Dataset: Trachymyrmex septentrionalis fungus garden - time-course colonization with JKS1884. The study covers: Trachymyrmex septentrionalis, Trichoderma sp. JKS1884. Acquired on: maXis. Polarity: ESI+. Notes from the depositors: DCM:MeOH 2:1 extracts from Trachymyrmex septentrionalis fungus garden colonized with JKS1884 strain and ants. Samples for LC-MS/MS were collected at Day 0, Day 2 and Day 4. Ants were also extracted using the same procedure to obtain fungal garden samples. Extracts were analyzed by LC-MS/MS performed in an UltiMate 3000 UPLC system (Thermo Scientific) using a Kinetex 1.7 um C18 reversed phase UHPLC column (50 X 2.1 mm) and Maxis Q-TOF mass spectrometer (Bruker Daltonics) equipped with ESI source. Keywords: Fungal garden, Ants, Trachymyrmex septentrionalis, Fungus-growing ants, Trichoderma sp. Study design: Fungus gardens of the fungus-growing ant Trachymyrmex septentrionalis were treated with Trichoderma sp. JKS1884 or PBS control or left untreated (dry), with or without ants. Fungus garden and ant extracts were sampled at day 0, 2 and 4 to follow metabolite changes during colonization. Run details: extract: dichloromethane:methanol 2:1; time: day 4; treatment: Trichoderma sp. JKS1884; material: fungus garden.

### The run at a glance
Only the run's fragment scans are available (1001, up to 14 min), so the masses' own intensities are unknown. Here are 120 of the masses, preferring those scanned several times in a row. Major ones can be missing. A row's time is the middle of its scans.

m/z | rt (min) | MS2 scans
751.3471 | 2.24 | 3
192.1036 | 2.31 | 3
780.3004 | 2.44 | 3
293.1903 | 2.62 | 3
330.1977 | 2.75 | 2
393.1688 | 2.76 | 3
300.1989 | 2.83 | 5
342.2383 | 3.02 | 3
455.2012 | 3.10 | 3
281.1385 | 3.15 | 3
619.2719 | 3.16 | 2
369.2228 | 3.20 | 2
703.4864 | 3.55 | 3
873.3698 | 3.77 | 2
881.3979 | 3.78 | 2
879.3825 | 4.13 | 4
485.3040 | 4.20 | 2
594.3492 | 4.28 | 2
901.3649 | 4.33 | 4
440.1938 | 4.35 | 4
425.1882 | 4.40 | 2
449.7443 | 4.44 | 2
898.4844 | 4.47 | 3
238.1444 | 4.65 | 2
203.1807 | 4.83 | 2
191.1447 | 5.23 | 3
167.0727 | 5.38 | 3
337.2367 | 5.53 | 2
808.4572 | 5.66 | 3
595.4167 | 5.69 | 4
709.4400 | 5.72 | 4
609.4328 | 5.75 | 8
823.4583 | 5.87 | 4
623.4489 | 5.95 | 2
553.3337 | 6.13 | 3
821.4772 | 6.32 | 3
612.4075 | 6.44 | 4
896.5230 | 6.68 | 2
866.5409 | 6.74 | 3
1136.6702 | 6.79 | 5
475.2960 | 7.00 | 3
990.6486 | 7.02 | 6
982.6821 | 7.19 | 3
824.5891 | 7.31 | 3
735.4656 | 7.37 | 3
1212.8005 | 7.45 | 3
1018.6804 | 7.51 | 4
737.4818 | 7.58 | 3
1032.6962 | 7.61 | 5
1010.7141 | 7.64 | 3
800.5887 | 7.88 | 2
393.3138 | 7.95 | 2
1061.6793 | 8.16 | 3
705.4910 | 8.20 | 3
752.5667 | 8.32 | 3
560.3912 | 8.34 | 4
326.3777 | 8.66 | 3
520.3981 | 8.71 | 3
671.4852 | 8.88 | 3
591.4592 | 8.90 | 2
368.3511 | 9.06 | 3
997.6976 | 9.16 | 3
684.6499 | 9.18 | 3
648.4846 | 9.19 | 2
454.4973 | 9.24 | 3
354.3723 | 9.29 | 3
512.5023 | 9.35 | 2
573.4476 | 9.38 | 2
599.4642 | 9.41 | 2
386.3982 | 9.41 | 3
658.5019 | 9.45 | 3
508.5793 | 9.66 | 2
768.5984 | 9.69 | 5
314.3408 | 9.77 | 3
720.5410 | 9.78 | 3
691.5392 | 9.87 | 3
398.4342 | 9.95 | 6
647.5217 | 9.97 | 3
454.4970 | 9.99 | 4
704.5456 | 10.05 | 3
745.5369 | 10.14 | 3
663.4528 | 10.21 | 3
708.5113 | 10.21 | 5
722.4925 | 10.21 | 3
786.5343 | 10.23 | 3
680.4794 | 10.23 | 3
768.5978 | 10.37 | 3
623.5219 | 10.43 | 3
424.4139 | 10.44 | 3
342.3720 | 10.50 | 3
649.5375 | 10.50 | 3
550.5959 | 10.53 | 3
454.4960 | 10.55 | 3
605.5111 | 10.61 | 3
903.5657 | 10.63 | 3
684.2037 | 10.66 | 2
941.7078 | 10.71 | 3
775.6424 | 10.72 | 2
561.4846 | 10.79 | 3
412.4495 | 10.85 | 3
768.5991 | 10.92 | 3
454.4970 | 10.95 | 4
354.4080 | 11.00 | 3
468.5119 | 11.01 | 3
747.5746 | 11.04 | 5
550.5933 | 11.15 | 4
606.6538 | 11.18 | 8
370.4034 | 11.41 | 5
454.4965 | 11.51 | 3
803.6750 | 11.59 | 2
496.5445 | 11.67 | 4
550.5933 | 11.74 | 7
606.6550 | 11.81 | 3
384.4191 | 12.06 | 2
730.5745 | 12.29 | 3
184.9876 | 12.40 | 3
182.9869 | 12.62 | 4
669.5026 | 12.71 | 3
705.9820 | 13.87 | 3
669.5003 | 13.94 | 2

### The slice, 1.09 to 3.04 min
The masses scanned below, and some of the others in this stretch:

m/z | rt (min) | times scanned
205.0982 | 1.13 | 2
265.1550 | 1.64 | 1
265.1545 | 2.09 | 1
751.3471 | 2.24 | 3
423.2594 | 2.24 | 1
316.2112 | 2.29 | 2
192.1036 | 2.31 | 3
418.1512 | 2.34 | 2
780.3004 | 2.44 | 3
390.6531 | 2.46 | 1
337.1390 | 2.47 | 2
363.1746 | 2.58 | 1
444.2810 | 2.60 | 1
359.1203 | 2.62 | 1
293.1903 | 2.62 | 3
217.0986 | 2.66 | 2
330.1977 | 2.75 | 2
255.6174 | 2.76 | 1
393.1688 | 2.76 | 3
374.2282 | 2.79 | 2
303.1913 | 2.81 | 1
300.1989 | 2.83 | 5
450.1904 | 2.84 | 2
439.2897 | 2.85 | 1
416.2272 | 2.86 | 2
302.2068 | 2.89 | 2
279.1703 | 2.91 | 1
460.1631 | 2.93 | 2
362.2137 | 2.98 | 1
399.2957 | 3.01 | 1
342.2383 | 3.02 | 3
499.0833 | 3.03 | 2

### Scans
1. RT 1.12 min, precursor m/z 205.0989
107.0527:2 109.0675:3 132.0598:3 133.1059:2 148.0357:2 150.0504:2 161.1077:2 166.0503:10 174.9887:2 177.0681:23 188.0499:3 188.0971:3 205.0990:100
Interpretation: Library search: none. No confident formula. Losses from the precursor: C2H4 to 177.0681. Low-mass fragments fit 161.1077 C10H13N2+.

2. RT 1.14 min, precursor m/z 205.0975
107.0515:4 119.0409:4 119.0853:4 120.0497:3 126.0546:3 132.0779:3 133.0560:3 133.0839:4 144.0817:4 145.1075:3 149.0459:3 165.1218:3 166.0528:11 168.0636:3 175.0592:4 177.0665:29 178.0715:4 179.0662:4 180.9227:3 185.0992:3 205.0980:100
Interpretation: Tentative composition C11H13N2O2+. This spectrum alone may not be enough to confirm it.

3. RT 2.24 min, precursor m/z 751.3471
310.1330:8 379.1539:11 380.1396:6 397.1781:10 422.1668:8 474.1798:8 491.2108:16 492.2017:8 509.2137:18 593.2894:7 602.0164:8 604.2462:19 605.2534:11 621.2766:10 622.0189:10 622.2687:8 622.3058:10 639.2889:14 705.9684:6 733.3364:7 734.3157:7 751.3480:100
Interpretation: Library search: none. No confident formula. Losses from the precursor: C5H7NO3 to 622.3058.

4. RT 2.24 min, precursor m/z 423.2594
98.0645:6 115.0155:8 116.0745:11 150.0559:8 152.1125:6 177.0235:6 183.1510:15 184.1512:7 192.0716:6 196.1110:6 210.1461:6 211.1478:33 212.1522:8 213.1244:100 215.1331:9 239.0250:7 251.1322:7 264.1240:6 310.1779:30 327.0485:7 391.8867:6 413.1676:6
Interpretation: Ion C21H35N4O5+, likely [M+H]+ of C21H34N4O5; structure open. Estimated probability 0.80.
Annotated peaks:
115.0155 C3H3N2O3+
150.0559 C8H8NO2+
183.1510 C10H19N2O+
210.1461 C7H20N3O4+
211.1478 C16H19+
213.1244 C10H17N2O3+
264.1240 C14H18NO4+
310.1779 C15H24N3O4+
Possible structures for C21H34N4O5 [M+H]+ (probability):
CCC(C)C(N)C(=O)N1CCCC1C(=O)N1CCCC1C(=O)N1CCCC1C(=O)O (in silico) (0.05)
CC(C)CC(N)C(=O)N1CCCC1C(=O)N1CCCC1C(=O)N1CCCC1C(=O)O (in silico) (0.05)
CCC(C)C(NC(=O)C1CCCN1)C(=O)N1CCCC1C(=O)N1CCCC1C(=O)O (in silico) (0.03)
other (0.87)

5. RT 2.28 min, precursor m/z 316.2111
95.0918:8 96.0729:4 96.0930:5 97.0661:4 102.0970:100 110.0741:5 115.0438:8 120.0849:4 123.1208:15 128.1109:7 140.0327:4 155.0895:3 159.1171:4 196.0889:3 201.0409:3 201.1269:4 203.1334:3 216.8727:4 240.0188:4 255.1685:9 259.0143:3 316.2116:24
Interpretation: Composition C16H30NO5+; not identified further. This scan alone may not settle the call. Some main peaks are unassigned, so the spectrum may be mixed.

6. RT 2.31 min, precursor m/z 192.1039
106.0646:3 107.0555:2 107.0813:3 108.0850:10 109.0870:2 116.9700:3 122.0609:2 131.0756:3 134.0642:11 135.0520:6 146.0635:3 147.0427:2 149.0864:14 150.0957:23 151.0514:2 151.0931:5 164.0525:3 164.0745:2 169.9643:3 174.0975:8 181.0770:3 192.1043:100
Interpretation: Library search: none. No confident formula. Losses from the precursor: C2H4 to 164.0745, C2H2O to 150.0957, C2H6O to 146.0635.

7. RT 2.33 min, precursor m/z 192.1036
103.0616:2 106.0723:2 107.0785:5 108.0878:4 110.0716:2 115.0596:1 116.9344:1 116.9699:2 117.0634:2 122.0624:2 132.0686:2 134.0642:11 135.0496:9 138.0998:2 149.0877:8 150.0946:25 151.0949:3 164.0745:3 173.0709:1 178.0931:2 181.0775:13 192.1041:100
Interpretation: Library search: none. No confident formula. Losses from the precursor: C2H4 to 164.0745, C2H2O to 150.0946.

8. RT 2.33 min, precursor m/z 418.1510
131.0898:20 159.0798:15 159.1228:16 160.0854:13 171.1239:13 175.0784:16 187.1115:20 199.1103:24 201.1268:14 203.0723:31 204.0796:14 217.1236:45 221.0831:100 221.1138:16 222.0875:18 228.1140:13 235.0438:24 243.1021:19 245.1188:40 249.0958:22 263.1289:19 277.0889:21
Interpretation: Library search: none. No confident formula.

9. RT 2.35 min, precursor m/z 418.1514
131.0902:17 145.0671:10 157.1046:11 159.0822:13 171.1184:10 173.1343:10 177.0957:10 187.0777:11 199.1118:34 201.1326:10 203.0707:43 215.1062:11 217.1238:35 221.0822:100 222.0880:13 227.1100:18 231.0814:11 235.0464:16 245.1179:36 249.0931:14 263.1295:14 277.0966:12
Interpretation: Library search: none. No confident formula. Low-mass fragments fit 173.1343 C13H17+, 171.1184 C13H15+.

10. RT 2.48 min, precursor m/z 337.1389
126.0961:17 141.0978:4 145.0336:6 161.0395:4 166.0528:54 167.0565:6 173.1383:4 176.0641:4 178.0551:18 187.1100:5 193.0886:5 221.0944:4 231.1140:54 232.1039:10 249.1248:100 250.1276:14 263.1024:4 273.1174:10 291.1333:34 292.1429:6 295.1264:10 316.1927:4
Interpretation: Ion C16H21N2O6+, likely [M+H]+ of C16H20N2O6; structure open. Estimated probability 0.83. Class: Carboxylic acids and derivatives.
Annotated peaks:
166.0528 C11H6N2+•
187.1100 C8H15N2O3+
221.0944 C11H13N2O3+
231.1140 C13H15N2O2+
249.1248 C13H17N2O3+ (C3H4O3 lost)

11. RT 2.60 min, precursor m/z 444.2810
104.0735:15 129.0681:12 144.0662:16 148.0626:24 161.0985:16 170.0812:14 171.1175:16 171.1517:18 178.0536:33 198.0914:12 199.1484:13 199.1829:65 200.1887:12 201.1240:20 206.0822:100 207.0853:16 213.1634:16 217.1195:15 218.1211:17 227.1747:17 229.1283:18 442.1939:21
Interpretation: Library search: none. No confident formula. Low-mass fragments fit 171.1175 C13H15+, 144.0662 C6H10NO3+.

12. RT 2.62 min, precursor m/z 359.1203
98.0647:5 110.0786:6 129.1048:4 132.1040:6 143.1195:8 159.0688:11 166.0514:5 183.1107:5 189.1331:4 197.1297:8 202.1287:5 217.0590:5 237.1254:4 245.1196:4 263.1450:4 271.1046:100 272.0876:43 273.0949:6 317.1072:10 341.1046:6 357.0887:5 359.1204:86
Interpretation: Composition C16H20N2NaO6+; not identified further. Another ion of the same compound would help confirm this.

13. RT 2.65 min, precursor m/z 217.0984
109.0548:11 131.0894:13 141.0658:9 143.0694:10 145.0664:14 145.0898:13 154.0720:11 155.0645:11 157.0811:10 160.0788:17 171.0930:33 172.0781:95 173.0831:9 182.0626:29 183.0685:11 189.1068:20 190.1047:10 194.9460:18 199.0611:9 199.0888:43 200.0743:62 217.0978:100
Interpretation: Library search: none. No confident formula. Losses from the precursor: NH3 to 200.0743, H2O to 199.0888, H2O + NH3 to 182.0626, CH3NO to 172.0781.

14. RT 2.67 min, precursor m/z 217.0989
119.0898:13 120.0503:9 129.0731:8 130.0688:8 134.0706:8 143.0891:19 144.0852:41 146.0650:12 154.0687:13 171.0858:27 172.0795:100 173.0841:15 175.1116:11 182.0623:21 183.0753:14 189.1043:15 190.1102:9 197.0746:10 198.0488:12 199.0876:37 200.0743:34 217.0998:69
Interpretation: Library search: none. No confident formula. Losses from the precursor: NH3 to 200.0743, CO to 189.1043, H2O + NH3 to 182.0623, CH3NO to 172.0795.

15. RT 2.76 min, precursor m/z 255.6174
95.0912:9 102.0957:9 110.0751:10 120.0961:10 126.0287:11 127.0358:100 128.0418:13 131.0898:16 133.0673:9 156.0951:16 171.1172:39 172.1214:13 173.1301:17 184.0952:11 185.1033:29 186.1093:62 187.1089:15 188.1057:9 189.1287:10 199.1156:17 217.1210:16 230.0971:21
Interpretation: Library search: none. No confident formula.

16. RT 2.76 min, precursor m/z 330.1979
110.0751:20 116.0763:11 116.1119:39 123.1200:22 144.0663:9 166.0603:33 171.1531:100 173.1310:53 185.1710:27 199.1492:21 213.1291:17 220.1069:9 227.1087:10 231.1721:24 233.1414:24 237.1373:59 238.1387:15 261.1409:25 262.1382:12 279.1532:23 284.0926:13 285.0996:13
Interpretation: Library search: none. No confident formula. Losses from the precursor: C5H8 to 262.1382.

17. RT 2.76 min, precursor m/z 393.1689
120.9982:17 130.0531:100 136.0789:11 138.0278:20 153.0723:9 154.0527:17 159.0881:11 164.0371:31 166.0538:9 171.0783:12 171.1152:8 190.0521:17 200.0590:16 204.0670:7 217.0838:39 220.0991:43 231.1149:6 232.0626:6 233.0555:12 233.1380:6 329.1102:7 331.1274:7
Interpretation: Ion C16H29N2O7S+, likely [M+H]+ of C16H28N2O7S; structure open. Estimated probability 0.83.
Annotated peaks:
130.0531 C8H6N2+•
136.0789 C5H14NOS+
154.0527 C10H6N2+•
166.0538 C5H12NO3S+
171.0783 C7H11N2O3+
190.0521 C10H8NO3+
200.0590 C5H14NO5S+
204.0670 C11H10NO3+
217.0838 C8H13N2O5+
231.1149 C13H15N2O2+
233.0555 C8H11NO7+•

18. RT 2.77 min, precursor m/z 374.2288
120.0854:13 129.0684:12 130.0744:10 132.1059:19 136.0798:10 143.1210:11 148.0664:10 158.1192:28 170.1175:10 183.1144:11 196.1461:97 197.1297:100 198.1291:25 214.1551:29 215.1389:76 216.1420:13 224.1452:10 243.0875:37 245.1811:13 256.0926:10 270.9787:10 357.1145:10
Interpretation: Ion C17H32N3O6+, likely [M+H]+ of C17H31N3O6; structure open. Estimated probability 0.89.
Annotated peaks:
158.1192 C8H16NO2+
170.1175 C9H16NO2+
183.1144 C9H15N2O2+
196.1461 C10H18N3O+
197.1297 C10H17N2O2+
198.1291 C14H16N+
214.1551 C10H20N3O2+
215.1389 C10H19N2O3+
224.1452 C16H18N+
243.0875 C11H15O6+

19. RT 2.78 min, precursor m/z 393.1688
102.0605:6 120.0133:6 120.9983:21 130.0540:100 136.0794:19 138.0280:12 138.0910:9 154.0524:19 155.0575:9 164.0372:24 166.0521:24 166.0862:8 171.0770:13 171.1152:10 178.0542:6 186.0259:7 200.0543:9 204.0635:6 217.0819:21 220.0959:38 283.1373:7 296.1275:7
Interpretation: Ion C16H29N2O7S+, likely [M+H]+ of C16H28N2O7S; structure open. This scan alone may not settle the call. Estimated probability 0.82.
Annotated peaks:
130.0540 C8H6N2+•
136.0794 C5H14NOS+
138.0910 C8H12NO+
154.0524 C10H6N2+•
166.0862 C9H12NO2+
171.0770 C7H11N2O3+
178.0542 C6H12NO3S+
200.0543 C12H10NS+
217.0819 C8H13N2O5+
283.1373 C15H23O3S+

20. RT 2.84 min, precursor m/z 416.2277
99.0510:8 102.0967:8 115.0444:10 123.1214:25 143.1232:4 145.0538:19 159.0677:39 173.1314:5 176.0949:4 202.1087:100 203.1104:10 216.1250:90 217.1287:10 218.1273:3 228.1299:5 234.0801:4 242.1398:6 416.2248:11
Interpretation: Ion C20H34NO8+, likely [M+H]+ of C20H33NO8; structure open. This scan alone may not settle the call. Estimated probability 0.88.
Annotated peaks:
145.0538 C9H7NO+•
159.0677 C10H9NO+•
202.1087 C9H16NO4+
216.1250 C10H18NO4+
242.1398 C12H20NO4+

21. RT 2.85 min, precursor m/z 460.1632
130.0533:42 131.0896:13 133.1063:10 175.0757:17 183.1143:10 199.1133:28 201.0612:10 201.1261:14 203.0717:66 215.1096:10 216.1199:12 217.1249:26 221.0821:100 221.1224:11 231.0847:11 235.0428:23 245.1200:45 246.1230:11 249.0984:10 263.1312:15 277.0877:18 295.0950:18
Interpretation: Tentative composition C20H30NO9S+. Estimated probability 0.51.
Annotated peaks:
131.0896 C7H15S+
133.1063 C7H17S+
175.0757 C11H11O2+
199.1133 C14H15O+
201.0612 C5H13O8+
203.0717 C12H11O3+
217.1249 C14H17O2+
221.0821 C12H13O4+
221.1224 C10H21O3S+
231.0847 C14H15OS+
235.0428 C12H11O3S+
245.1200 C15H17O3+
249.0984 C10H17O7+
263.1312 C12H23O4S+
277.0877 C18H13O3+

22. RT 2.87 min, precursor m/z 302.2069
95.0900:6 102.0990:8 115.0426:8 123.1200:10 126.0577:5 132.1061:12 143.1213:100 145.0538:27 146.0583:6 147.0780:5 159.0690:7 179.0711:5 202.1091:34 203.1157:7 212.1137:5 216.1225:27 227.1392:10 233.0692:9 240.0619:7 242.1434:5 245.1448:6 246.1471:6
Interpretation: Tentative composition C14H28N3O4+. This scan alone may not settle the call. Some main peaks are unassigned, so the spectrum may be mixed.

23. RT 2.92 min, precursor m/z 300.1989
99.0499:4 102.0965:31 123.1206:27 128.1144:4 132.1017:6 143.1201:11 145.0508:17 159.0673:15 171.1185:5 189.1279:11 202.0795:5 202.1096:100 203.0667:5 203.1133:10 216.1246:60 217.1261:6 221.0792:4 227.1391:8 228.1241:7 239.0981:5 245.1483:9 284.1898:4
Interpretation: Likely magnesium adduct ion: MgC12H31NO4Na+. Estimated probability 0.56.

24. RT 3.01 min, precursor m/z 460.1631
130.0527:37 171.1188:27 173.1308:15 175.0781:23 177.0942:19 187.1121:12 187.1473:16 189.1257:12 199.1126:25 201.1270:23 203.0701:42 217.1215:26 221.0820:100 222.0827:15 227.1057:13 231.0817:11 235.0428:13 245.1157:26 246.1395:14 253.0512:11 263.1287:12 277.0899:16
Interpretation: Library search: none. No confident formula. Low-mass fragments fit 171.1188 C13H15+.

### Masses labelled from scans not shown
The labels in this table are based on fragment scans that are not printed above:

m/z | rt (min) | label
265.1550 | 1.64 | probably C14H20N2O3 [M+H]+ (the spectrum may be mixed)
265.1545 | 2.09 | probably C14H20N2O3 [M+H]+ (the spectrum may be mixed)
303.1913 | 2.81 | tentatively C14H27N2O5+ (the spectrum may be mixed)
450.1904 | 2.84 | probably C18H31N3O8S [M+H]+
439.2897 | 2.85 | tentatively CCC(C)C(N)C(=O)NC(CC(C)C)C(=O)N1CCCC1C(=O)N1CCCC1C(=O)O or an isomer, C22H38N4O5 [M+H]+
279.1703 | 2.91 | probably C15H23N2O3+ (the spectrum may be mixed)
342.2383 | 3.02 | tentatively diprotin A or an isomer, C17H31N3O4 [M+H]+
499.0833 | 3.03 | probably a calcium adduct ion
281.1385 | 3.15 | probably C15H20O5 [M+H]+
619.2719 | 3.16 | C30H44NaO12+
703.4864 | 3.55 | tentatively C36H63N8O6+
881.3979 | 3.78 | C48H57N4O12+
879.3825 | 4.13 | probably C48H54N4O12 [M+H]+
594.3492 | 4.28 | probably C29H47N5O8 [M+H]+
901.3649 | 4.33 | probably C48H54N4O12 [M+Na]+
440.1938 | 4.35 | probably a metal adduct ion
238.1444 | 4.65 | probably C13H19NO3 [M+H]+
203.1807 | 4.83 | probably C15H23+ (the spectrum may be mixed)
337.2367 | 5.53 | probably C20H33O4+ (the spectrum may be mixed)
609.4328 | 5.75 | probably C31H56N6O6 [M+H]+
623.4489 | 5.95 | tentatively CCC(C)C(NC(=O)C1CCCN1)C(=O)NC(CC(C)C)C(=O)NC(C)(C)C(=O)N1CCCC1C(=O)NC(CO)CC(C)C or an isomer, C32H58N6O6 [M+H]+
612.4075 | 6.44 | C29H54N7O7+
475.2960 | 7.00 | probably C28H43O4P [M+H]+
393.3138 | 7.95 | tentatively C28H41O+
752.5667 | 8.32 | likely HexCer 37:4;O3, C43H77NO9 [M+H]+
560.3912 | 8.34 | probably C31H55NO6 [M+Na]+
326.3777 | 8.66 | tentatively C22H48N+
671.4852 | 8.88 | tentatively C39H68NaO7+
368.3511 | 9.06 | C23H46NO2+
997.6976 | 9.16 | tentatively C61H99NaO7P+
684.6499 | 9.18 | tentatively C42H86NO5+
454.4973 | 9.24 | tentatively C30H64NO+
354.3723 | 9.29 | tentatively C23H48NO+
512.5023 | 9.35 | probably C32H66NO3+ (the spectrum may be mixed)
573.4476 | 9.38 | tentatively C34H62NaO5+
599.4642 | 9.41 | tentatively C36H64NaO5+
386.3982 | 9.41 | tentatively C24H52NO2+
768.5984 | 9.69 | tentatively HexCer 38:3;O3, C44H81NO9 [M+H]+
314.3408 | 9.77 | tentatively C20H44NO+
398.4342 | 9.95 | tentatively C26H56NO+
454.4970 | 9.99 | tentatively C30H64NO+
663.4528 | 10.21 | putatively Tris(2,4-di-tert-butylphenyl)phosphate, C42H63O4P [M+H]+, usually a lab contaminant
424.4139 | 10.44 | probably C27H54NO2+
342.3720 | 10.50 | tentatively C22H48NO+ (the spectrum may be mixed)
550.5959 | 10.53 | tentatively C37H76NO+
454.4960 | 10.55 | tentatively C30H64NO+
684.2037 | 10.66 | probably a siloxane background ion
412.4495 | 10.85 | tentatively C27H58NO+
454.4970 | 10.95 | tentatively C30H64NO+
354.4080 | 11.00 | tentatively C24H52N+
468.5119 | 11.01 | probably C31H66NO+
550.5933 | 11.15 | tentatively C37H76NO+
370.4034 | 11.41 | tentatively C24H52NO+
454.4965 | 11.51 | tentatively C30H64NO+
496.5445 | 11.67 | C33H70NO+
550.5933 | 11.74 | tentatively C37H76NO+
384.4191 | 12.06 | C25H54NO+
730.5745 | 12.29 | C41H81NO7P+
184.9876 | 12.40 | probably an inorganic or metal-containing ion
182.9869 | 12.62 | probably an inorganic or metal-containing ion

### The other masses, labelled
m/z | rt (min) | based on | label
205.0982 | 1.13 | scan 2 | tentatively C11H13N2O2+
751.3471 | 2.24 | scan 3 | unknown
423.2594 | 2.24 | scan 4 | probably C21H34N4O5 [M+H]+
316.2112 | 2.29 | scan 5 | probably C16H30NO5+ (the spectrum may be mixed)
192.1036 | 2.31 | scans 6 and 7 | unknown
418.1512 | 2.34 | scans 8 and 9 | unknown
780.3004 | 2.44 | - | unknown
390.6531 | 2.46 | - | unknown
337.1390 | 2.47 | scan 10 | probably C16H20N2O6 [M+H]+
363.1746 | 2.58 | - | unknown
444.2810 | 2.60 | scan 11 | unknown
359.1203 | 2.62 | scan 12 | probably C16H20N2NaO6+
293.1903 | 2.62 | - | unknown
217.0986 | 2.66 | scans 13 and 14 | unknown
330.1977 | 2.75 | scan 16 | unknown
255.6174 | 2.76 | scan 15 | unknown
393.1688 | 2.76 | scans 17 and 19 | probably C16H28N2O7S [M+H]+
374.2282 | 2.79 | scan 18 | probably C17H31N3O6 [M+H]+
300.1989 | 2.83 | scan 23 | probably a magnesium adduct ion
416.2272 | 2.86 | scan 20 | probably C20H33NO8 [M+H]+
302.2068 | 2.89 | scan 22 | tentatively C14H28N3O4+ (the spectrum may be mixed)
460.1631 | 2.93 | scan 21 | tentatively C20H30NO9S+
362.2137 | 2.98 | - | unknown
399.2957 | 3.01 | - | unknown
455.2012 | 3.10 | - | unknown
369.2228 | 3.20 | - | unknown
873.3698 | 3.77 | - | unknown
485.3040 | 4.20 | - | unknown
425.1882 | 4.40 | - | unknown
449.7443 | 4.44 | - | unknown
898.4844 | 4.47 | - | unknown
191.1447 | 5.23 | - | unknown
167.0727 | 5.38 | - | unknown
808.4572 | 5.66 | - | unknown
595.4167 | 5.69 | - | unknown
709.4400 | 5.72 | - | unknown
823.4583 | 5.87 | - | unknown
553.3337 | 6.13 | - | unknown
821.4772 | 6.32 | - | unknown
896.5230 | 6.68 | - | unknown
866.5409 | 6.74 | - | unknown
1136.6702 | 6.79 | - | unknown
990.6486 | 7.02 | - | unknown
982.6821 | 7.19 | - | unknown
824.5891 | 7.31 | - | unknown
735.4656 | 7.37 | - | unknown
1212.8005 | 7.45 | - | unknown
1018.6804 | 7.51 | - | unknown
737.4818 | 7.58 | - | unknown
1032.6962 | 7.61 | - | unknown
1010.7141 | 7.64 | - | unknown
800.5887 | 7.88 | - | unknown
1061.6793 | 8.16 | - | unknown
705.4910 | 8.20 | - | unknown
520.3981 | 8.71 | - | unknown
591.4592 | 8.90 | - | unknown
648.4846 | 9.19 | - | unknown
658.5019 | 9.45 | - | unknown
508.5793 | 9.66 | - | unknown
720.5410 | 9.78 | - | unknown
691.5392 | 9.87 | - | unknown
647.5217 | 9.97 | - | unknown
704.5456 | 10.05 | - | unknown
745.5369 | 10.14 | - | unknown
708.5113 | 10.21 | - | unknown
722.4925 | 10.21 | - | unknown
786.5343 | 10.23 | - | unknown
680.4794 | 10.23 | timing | probably [M+NH4]+ of the molecule that gives 663.4528 (putatively Tris(2,4-di-tert-butylphenyl)phosphate), usually a lab contaminant
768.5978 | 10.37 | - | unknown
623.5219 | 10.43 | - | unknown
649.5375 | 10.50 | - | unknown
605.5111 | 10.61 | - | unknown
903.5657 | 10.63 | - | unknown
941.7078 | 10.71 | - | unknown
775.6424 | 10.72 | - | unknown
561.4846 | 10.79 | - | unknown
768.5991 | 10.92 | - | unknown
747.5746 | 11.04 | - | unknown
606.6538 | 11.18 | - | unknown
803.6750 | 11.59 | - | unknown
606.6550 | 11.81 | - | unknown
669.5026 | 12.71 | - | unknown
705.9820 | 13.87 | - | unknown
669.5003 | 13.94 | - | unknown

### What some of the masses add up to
- At 10.21 min, 2 masses probably come from one molecule, putatively Tris(2,4-di-tert-butylphenyl)phosphate (C42H63O4P), usually a lab contaminant: 663.4528 [M+H]+ and 680.4794 [M+NH4]+.